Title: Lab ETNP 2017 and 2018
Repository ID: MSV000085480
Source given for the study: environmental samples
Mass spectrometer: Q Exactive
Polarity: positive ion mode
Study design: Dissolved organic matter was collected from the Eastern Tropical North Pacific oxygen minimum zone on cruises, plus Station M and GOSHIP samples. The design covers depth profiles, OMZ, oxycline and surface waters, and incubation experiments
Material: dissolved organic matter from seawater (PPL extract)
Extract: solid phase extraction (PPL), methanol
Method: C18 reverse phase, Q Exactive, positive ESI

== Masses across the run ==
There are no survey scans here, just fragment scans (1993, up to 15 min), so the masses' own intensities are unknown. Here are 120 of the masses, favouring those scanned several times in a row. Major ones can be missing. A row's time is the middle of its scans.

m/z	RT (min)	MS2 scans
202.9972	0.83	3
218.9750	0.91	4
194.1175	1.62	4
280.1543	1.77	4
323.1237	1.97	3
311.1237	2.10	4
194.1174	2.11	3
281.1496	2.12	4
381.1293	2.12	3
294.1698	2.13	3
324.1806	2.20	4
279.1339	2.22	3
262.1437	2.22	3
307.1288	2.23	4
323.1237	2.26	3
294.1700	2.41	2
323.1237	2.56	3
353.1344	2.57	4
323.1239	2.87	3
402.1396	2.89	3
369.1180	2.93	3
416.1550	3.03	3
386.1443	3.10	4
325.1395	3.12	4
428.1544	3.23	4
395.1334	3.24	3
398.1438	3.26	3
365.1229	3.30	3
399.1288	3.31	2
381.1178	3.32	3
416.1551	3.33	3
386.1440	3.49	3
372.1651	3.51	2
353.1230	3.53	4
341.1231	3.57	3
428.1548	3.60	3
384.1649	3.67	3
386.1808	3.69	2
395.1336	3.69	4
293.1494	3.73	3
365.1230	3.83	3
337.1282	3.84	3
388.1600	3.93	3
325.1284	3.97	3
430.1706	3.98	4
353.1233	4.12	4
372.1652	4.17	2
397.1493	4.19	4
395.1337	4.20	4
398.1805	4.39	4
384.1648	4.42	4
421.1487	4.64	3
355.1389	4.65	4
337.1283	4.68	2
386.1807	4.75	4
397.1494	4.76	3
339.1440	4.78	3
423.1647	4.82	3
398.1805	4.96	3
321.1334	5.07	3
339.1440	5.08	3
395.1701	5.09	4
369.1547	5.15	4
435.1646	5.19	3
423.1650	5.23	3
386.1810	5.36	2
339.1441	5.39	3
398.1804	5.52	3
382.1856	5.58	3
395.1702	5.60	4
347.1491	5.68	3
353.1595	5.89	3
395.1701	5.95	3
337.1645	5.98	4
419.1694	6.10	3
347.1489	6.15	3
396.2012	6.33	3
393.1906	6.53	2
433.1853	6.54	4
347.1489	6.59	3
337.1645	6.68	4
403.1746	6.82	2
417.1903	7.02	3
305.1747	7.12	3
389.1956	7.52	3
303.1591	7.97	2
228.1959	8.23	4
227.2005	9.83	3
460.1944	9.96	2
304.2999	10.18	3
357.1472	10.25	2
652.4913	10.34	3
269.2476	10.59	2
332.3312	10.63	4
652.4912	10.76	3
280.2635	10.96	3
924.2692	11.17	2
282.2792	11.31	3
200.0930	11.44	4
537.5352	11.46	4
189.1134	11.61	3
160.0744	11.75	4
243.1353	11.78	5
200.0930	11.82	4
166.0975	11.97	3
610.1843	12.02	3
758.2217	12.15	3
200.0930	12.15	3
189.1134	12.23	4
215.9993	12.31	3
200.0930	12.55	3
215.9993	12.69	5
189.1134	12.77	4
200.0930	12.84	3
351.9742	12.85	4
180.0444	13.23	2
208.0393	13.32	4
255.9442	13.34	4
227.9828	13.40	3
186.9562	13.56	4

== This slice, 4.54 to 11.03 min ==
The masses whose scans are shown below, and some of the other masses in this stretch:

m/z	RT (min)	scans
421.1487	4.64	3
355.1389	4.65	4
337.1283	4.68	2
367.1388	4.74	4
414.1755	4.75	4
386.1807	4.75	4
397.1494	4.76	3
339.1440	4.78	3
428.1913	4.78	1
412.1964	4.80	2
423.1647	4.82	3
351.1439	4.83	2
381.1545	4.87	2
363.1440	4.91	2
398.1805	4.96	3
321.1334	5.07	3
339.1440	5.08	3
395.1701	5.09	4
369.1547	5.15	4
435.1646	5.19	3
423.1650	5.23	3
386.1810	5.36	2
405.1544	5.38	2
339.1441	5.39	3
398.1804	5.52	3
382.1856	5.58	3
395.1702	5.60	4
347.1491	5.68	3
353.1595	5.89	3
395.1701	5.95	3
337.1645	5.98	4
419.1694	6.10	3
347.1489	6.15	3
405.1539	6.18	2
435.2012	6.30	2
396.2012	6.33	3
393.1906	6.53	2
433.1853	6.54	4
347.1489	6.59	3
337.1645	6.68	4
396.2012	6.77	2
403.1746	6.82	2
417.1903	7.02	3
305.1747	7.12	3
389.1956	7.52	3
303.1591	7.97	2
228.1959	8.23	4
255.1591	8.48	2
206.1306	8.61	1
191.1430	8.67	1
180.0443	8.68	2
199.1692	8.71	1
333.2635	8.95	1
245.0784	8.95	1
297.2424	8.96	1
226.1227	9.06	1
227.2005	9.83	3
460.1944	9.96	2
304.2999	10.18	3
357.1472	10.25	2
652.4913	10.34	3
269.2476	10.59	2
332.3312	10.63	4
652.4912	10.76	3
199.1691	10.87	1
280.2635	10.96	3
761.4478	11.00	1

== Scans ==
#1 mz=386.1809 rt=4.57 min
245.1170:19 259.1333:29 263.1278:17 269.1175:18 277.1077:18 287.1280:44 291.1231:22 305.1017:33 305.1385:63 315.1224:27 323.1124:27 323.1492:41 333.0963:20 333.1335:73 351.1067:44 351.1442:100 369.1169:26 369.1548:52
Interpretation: C18H28NO8+; most likely C18H24O8 as [M+NH4]+. No structure assigned.
Annotated peaks: 369.1548: C18H25O8+; 351.1442: C18H23O7+; 333.1335: C18H21O6+; 323.1492: C17H23O6+; 323.1124: C16H19O7+; 315.1224: C18H19O5+; 305.1385: C17H21O5+; 305.1017: C16H17O6+; 291.1231: C16H19O5+; 287.1280: C17H19O4+; 277.1077: C15H17O5+; 269.1175: C17H17O3+; 263.1278: C15H19O4+; 259.1333: C16H19O3+; 245.1170: C15H17O3+

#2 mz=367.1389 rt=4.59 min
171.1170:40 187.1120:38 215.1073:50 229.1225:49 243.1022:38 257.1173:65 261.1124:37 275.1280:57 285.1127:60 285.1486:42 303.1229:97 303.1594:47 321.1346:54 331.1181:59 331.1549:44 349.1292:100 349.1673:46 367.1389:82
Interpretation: Ion formula C18H23O8+; adduct and structure open.
Annotated peaks: 367.1389: C18H23O8+ precursor; 349.1292: C18H21O7+; 331.1181: C18H19O6+; 321.1346: C17H21O6+; 303.1229: C17H19O5+; 285.1127: C17H17O4+; 275.1280: C16H19O4+; 261.1124: C15H17O4+; 257.1173: C16H17O3+; 243.1022: C15H15O3+; 229.1225: C15H17O2+; 215.1073: C14H15O2+; 187.1120: C13H15O+; 171.1170: C13H15+

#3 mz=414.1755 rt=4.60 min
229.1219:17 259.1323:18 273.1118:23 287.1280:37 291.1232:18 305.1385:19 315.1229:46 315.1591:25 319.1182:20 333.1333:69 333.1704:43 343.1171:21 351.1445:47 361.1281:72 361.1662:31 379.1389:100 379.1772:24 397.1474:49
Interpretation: C19H28NO9+; most likely C19H24O9 as [M+NH4]+. No structure assigned.
Annotated peaks: 379.1389: C19H23O8+; 361.1281: C19H21O7+; 351.1445: C18H23O7+; 343.1171: C19H19O6+; 333.1333: C18H21O6+; 319.1182: C17H19O6+; 315.1229: C18H19O5+; 305.1385: C17H21O5+; 291.1232: C16H19O5+; 287.1280: C17H19O4+; 273.1118: C16H17O4+; 259.1323: C16H19O3+; 229.1219: C15H17O2+

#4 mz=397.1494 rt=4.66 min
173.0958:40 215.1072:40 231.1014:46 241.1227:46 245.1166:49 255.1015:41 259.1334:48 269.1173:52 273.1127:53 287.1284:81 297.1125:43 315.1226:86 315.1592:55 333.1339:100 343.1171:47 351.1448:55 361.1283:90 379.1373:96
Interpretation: C19H25O9+; most likely C19H24O9 as [M+H]+. No structure assigned.
Annotated peaks: 361.1283: C19H21O7+; 351.1448: C18H23O7+; 343.1171: C19H19O6+; 333.1339: C18H21O6+; 315.1226: C18H19O5+; 297.1125: C18H17O4+; 287.1284: C17H19O4+; 273.1127: C16H17O4+; 269.1173: C17H17O3+; 259.1334: C16H19O3+; 255.1015: C16H15O3+; 245.1166: C15H17O3+; 241.1227: C16H17O2+; 231.1014: C14H15O3+; 215.1072: C14H15O2+; 173.0958: C12H13O+

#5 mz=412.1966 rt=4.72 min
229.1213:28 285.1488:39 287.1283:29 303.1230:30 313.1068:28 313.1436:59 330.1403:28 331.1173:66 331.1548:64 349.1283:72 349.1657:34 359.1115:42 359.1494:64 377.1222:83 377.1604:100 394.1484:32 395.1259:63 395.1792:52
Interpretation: C20H30NO8+; most likely C20H26O8 as [M+NH4]+. No structure assigned.
Annotated peaks: 377.1604: C20H25O7+; 359.1494: C20H23O6+; 349.1657: C19H25O6+; 349.1283: C18H21O7+; 331.1548: C19H23O5+; 331.1173: C18H19O6+; 313.1436: C19H21O4+; 313.1068: C18H17O5+; 303.1230: C17H19O5+; 287.1283: C17H19O4+; 285.1488: C18H21O3+

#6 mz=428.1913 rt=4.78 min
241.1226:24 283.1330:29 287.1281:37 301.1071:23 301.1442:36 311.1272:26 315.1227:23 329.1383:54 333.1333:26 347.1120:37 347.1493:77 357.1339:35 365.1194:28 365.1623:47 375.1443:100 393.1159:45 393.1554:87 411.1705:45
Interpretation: C20H30NO9+; most likely C20H26O9 as [M+NH4]+. No structure assigned.
Annotated peaks: 393.1554: C20H25O8+; 375.1443: C20H23O7+; 357.1339: C20H21O6+; 347.1493: C19H23O6+; 347.1120: C18H19O7+; 333.1333: C18H21O6+; 329.1383: C19H21O5+; 315.1227: C18H19O5+; 311.1272: C19H19O4+; 301.1442: C18H21O4+; 301.1071: C17H17O5+; 287.1281: C17H19O4+; 283.1330: C18H19O3+

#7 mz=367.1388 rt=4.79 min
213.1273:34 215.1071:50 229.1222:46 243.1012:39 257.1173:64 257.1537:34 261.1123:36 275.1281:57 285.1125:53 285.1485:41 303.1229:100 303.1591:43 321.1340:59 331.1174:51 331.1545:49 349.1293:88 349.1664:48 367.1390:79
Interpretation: Ion formula C18H23O8+; adduct and structure open.
Annotated peaks: 367.1390: C18H23O8+ precursor; 349.1293: C18H21O7+; 331.1174: C18H19O6+; 321.1340: C17H21O6+; 303.1229: C17H19O5+; 285.1125: C17H17O4+; 275.1281: C16H19O4+; 261.1123: C15H17O4+; 257.1173: C16H17O3+; 243.1012: C15H15O3+; 229.1222: C15H17O2+; 215.1071: C14H15O2+; 213.1273: C15H17O+

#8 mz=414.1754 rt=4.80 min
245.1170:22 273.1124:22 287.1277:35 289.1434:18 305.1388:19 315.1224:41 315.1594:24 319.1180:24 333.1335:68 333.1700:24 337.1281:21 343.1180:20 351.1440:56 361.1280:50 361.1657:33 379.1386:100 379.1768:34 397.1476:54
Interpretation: C19H28NO9+; most likely C19H24O9 as [M+NH4]+. No structure assigned.
Annotated peaks: 379.1386: C19H23O8+; 361.1280: C19H21O7+; 351.1440: C18H23O7+; 343.1180: C19H19O6+; 337.1281: C17H21O7+; 333.1335: C18H21O6+; 319.1180: C17H19O6+; 315.1224: C18H19O5+; 305.1388: C17H21O5+; 289.1434: C17H21O4+; 287.1277: C17H19O4+; 273.1124: C16H17O4+; 245.1170: C15H17O3+

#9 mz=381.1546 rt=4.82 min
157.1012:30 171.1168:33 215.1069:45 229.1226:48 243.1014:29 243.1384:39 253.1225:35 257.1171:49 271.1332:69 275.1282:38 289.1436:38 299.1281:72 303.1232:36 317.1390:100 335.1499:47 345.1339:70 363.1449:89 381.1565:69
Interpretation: Ion formula C19H25O8+; adduct and structure open.
Annotated peaks: 381.1565: C19H25O8+ precursor; 363.1449: C19H23O7+; 345.1339: C19H21O6+; 335.1499: C18H23O6+; 317.1390: C18H21O5+; 303.1232: C17H19O5+; 299.1281: C18H19O4+; 289.1436: C17H21O4+; 275.1282: C16H19O4+; 271.1332: C17H19O3+; 257.1171: C16H17O3+; 253.1225: C17H17O2+; 243.1384: C16H19O2+; 243.1014: C15H15O3+; 229.1226: C15H17O2+; 215.1069: C14H15O2+; 171.1168: C13H15+; 157.1012: C12H13+

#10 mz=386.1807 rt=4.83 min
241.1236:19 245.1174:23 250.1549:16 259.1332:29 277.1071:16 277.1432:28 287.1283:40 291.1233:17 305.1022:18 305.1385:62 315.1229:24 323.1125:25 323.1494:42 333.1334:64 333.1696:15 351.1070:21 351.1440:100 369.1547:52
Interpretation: C18H28NO8+; most likely C18H24O8 as [M+NH4]+. No structure assigned.
Annotated peaks: 369.1547: C18H25O8+; 351.1440: C18H23O7+; 333.1334: C18H21O6+; 323.1494: C17H23O6+; 323.1125: C16H19O7+; 315.1229: C18H19O5+; 305.1385: C17H21O5+; 305.1022: C16H17O6+; 291.1233: C16H19O5+; 287.1283: C17H19O4+; 277.1432: C16H21O4+; 277.1071: C15H17O5+; 259.1332: C16H19O3+; 245.1174: C15H17O3+

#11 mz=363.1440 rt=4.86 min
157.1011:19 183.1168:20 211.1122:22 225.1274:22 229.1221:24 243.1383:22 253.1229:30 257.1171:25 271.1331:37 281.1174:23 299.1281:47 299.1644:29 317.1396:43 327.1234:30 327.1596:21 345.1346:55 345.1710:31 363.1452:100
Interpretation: Ion formula C19H23O7+; adduct and structure open. Possibly formed in the source.
Annotated peaks: 363.1452: C19H23O7+ precursor; 345.1346: C19H21O6+; 327.1234: C19H19O5+; 317.1396: C18H21O5+; 299.1281: C18H19O4+; 281.1174: C18H17O3+; 271.1331: C17H19O3+; 257.1171: C16H17O3+; 253.1229: C17H17O2+; 243.1383: C16H19O2+; 229.1221: C15H17O2+; 225.1274: C16H17O+; 211.1122: C15H15O+; 183.1168: C14H15+; 157.1011: C12H13+

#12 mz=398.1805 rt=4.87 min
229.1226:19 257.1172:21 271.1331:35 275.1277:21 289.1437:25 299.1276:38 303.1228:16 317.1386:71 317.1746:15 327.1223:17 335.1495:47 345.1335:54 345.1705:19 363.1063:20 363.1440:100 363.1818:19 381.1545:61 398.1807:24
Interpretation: C19H28NO8+; most likely C19H24O8 as [M+NH4]+. No structure assigned.
Annotated peaks: 398.1807: C19H28NO8+ precursor; 381.1545: C19H25O8+; 363.1440: C19H23O7+; 345.1335: C19H21O6+; 335.1495: C18H23O6+; 327.1223: C19H19O5+; 317.1386: C18H21O5+; 303.1228: C17H19O5+; 299.1276: C18H19O4+; 289.1437: C17H21O4+; 275.1277: C16H19O4+; 271.1331: C17H19O3+; 257.1172: C16H17O3+; 229.1226: C15H17O2+

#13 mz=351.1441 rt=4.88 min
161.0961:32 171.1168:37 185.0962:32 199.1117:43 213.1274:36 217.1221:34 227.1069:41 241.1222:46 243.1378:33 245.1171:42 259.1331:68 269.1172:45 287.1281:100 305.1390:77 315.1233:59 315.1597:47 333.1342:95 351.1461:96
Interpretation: Ion formula C18H23O7+; adduct and structure open.
Annotated peaks: 351.1461: C18H23O7+ precursor; 333.1342: C18H21O6+; 315.1233: C18H19O5+; 305.1390: C17H21O5+; 287.1281: C17H19O4+; 269.1172: C17H17O3+; 259.1331: C16H19O3+; 245.1171: C15H17O3+; 243.1378: C16H19O2+; 241.1222: C16H17O2+; 227.1069: C15H15O2+; 217.1221: C14H17O2+; 213.1274: C15H17O+; 199.1117: C14H15O+; 185.0962: C13H13O+; 171.1168: C13H15+; 161.0961: C11H13O+

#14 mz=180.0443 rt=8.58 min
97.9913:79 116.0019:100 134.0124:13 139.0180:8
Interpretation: Likely calcium adduct ion: CaC6H10N3O+.

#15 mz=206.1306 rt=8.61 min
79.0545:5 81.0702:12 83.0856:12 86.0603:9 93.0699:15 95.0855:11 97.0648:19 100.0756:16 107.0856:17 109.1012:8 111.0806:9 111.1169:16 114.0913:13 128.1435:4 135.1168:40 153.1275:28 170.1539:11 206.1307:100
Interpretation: Ion formula probably C10H21ClNO+.
Annotated peaks: 206.1307: C10H21ClNO+ precursor; 170.1539: C10H20NO+; 128.1435: C8H18N+; 114.0913: C6H12NO+; 111.1169: C8H15+; 111.0806: C7H11O+; 109.1012: C8H13+; 107.0856: C8H11+; 100.0756: C5H10NO+; 97.0648: C6H9O+; 95.0855: C7H11+; 93.0699: C7H9+; 86.0603: C4H8NO+; 83.0856: C6H11+; 81.0702: C6H9+; 79.0545: C6H7+

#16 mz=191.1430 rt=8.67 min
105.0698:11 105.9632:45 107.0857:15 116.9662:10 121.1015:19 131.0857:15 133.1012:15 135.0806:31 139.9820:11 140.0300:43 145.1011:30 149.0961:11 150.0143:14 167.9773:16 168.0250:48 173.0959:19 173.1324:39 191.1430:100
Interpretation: Ion formula probably C13H19O+.
Annotated peaks: 191.1430: C13H19O+ precursor; 173.1324: C13H17+; 149.0961: C10H13O+; 145.1011: C11H13+; 135.0806: C9H11O+; 133.1012: C10H13+; 131.0857: C10H11+; 121.1015: C9H13+; 107.0857: C8H11+; 105.0698: C8H9+

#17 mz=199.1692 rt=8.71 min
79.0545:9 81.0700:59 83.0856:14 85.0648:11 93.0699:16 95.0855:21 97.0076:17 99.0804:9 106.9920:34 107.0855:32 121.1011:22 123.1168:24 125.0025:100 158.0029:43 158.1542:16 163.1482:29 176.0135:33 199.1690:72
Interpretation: Ion formula C12H23O2+; adduct and structure open.

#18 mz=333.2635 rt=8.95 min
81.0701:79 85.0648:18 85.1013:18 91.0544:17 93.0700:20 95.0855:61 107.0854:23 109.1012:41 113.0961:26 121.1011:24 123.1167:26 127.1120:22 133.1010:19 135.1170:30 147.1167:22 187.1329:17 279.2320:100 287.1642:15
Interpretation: C18H37O5+; most likely C18H36O5 as [M+H]+. No structure assigned. Likely class: Fatty Acyls.
Ranked candidates for C18H36O5 [M+H]+: 0.09 9,11,12-trihydroxyoctadecanoic acid, CCCCCCC(O)C(O)CC(O)CCCCCCCC(=O)O; 0.06 10,11,12-trihydroxyoctadecanoic acid, CCCCCCC(O)C(O)C(O)CCCCCCCCC(=O)O; 0.05 9,10,12-trihydroxyoctadecanoic acid, CCCCCCC(O)CC(O)C(O)CCCCCCCC(=O)O; 0.80 not listed
Annotated peaks: 279.2320: C18H31O2+; 187.1329: C10H19O3+; 147.1167: C11H15+; 135.1170: C10H15+; 133.1010: C10H13+; 127.1120: C8H15O+; 123.1167: C9H15+; 121.1011: C9H13+; 113.0961: C7H13O+; 109.1012: C8H13+; 107.0854: C8H11+; 95.0855: C7H11+; 93.0700: C7H9+; 91.0544: C7H7+; 85.1013: C6H13+; 85.0648: C5H9O+; 81.0701: C6H9+

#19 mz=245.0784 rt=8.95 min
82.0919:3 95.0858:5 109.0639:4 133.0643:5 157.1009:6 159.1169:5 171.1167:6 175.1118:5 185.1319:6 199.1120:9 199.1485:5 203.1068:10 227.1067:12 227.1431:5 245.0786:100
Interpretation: Ion formula C12H14NaO4+; adduct and structure open. A better scan would help confirm this.

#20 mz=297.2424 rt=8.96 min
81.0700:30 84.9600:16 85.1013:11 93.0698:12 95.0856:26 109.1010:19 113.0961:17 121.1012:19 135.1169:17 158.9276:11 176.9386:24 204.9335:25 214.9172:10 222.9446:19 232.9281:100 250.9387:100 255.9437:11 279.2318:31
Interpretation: Ion formula C18H33O3+; adduct and structure open. Much of the strong signal is not assigned to this ion.

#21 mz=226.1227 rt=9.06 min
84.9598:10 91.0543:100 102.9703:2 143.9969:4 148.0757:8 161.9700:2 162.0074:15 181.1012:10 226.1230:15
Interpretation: Ion formula probably C15H16NO+.
Annotated peaks: 226.1230: C15H16NO+ precursor; 181.1012: C14H13+; 148.0757: C9H10NO+; 91.0543: C7H7+

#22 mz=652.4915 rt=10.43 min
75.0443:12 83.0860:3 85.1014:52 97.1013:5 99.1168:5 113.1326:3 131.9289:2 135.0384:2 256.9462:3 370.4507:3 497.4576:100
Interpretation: Ion formula probably C34H71NO8P+. Likely class: Glycerophospholipids.
Annotated peaks: 497.4576: C31H61O4+; 99.1168: C7H15+; 97.1013: C7H13+; 85.1014: C6H13+; 75.0443: C3H7O2+

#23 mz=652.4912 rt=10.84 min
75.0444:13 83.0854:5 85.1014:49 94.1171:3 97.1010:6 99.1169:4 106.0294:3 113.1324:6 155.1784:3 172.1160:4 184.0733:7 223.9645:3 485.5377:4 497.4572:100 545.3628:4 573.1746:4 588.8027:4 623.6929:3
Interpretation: Ion formula probably C34H71NO8P+. Likely class: Glycerophospholipids.
Annotated peaks: 497.4572: C31H61O4+; 184.0733: C5H15NO4P+; 113.1324: C8H17+; 99.1169: C7H15+; 97.1010: C7H13+; 85.1014: C6H13+; 83.0854: C6H11+; 75.0444: C3H7O2+

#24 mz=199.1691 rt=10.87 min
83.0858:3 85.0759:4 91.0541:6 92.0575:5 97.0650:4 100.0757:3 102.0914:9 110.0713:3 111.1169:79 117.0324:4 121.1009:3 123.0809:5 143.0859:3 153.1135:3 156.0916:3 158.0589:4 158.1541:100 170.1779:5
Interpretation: C12H23O2+; most likely C12H22O2 as [M+H]+. No structure assigned. Much of the strong signal is not assigned to this ion.

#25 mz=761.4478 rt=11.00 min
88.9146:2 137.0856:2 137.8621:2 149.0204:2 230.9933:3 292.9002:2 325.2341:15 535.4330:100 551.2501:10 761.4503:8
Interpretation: Probably SQDG 28:0, C37H70O12S, as [M+Na]+.
Annotated peaks: 761.4503: C37H70NaO12S+ precursor; 551.2501: C23H44NaO11S+; 325.2341: C17H34NaO4+

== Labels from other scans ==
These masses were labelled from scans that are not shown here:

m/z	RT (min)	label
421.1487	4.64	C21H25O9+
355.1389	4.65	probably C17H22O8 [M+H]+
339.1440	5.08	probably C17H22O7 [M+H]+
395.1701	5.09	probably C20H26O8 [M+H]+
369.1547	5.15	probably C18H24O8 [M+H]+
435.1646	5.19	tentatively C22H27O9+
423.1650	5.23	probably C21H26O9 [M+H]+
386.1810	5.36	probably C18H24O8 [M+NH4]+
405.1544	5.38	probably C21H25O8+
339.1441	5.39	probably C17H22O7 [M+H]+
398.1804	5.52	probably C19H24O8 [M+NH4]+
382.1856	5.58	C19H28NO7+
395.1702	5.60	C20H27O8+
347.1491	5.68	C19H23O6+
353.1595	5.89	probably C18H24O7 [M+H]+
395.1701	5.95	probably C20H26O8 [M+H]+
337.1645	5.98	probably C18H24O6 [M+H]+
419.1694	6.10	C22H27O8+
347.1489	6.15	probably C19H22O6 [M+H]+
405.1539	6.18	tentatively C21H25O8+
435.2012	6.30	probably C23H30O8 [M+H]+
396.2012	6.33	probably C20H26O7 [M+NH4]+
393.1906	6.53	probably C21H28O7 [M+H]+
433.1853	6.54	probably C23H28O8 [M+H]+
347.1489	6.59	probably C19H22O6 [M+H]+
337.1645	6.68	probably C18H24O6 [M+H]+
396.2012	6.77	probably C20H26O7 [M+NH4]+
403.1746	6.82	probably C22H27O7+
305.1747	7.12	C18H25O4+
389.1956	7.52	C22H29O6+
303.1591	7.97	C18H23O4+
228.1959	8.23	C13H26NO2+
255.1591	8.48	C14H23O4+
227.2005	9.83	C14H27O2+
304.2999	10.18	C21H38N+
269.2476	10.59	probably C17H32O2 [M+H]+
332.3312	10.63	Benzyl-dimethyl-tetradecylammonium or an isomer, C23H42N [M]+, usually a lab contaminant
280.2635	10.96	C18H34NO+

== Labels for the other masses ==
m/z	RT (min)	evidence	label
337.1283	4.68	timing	probably [M+H-H2O]+ of the molecule that gives 355.1389 (C17H22O8)
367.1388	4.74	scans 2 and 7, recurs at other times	C18H23O8+ (perhaps background, or a peak's tail)
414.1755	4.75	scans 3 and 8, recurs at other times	probably C19H24O9 [M+NH4]+ (perhaps background, or a peak's tail)
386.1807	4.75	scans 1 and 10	probably C18H24O8 [M+NH4]+
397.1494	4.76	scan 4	probably C19H24O9 [M+H]+
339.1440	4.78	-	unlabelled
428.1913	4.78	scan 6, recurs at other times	probably C20H26O9 [M+NH4]+ (perhaps background, or a peak's tail)
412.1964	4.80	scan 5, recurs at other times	probably C20H26O8 [M+NH4]+ (perhaps background, or a peak's tail)
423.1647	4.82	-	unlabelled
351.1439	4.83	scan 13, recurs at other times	C18H23O7+ (perhaps background, or a peak's tail)
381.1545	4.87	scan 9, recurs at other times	C19H25O8+ (perhaps background, or a peak's tail)
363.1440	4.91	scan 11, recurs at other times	C19H23O7+ (perhaps background, or a peak's tail)
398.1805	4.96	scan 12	probably C19H24O8 [M+NH4]+
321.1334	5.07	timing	probably [M+H-H2O]+ of the molecule that gives 339.1440 (C17H22O7)
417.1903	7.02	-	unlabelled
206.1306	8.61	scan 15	tentatively C10H21ClNO+
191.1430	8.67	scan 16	tentatively C13H19O+
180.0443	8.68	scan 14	probably a calcium adduct ion
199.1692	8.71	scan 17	probably C12H23O2+
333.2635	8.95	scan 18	probably C18H36O5 [M+H]+
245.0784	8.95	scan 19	probably C12H14NaO4+
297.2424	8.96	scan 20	probably C18H33O3+ (the spectrum may be mixed)
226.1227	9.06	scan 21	tentatively C15H16NO+
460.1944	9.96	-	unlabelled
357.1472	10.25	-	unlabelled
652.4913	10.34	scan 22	tentatively C34H71NO8P+
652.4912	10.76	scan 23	tentatively C34H71NO8P+
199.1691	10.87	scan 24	probably C12H22O2 [M+H]+ (the spectrum may be mixed)
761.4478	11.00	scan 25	likely SQDG 28:0, C37H70O12S [M+Na]+

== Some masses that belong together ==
- At 4.65 min, 2 masses probably come from one molecule, C17H22O8: 355.1389 [M+H]+ and 337.1283 [M+H-H2O]+.
- At 5.08 min, 2 masses probably come from one molecule, C17H22O7: 339.1440 [M+H]+ and 321.1334 [M+H-H2O]+.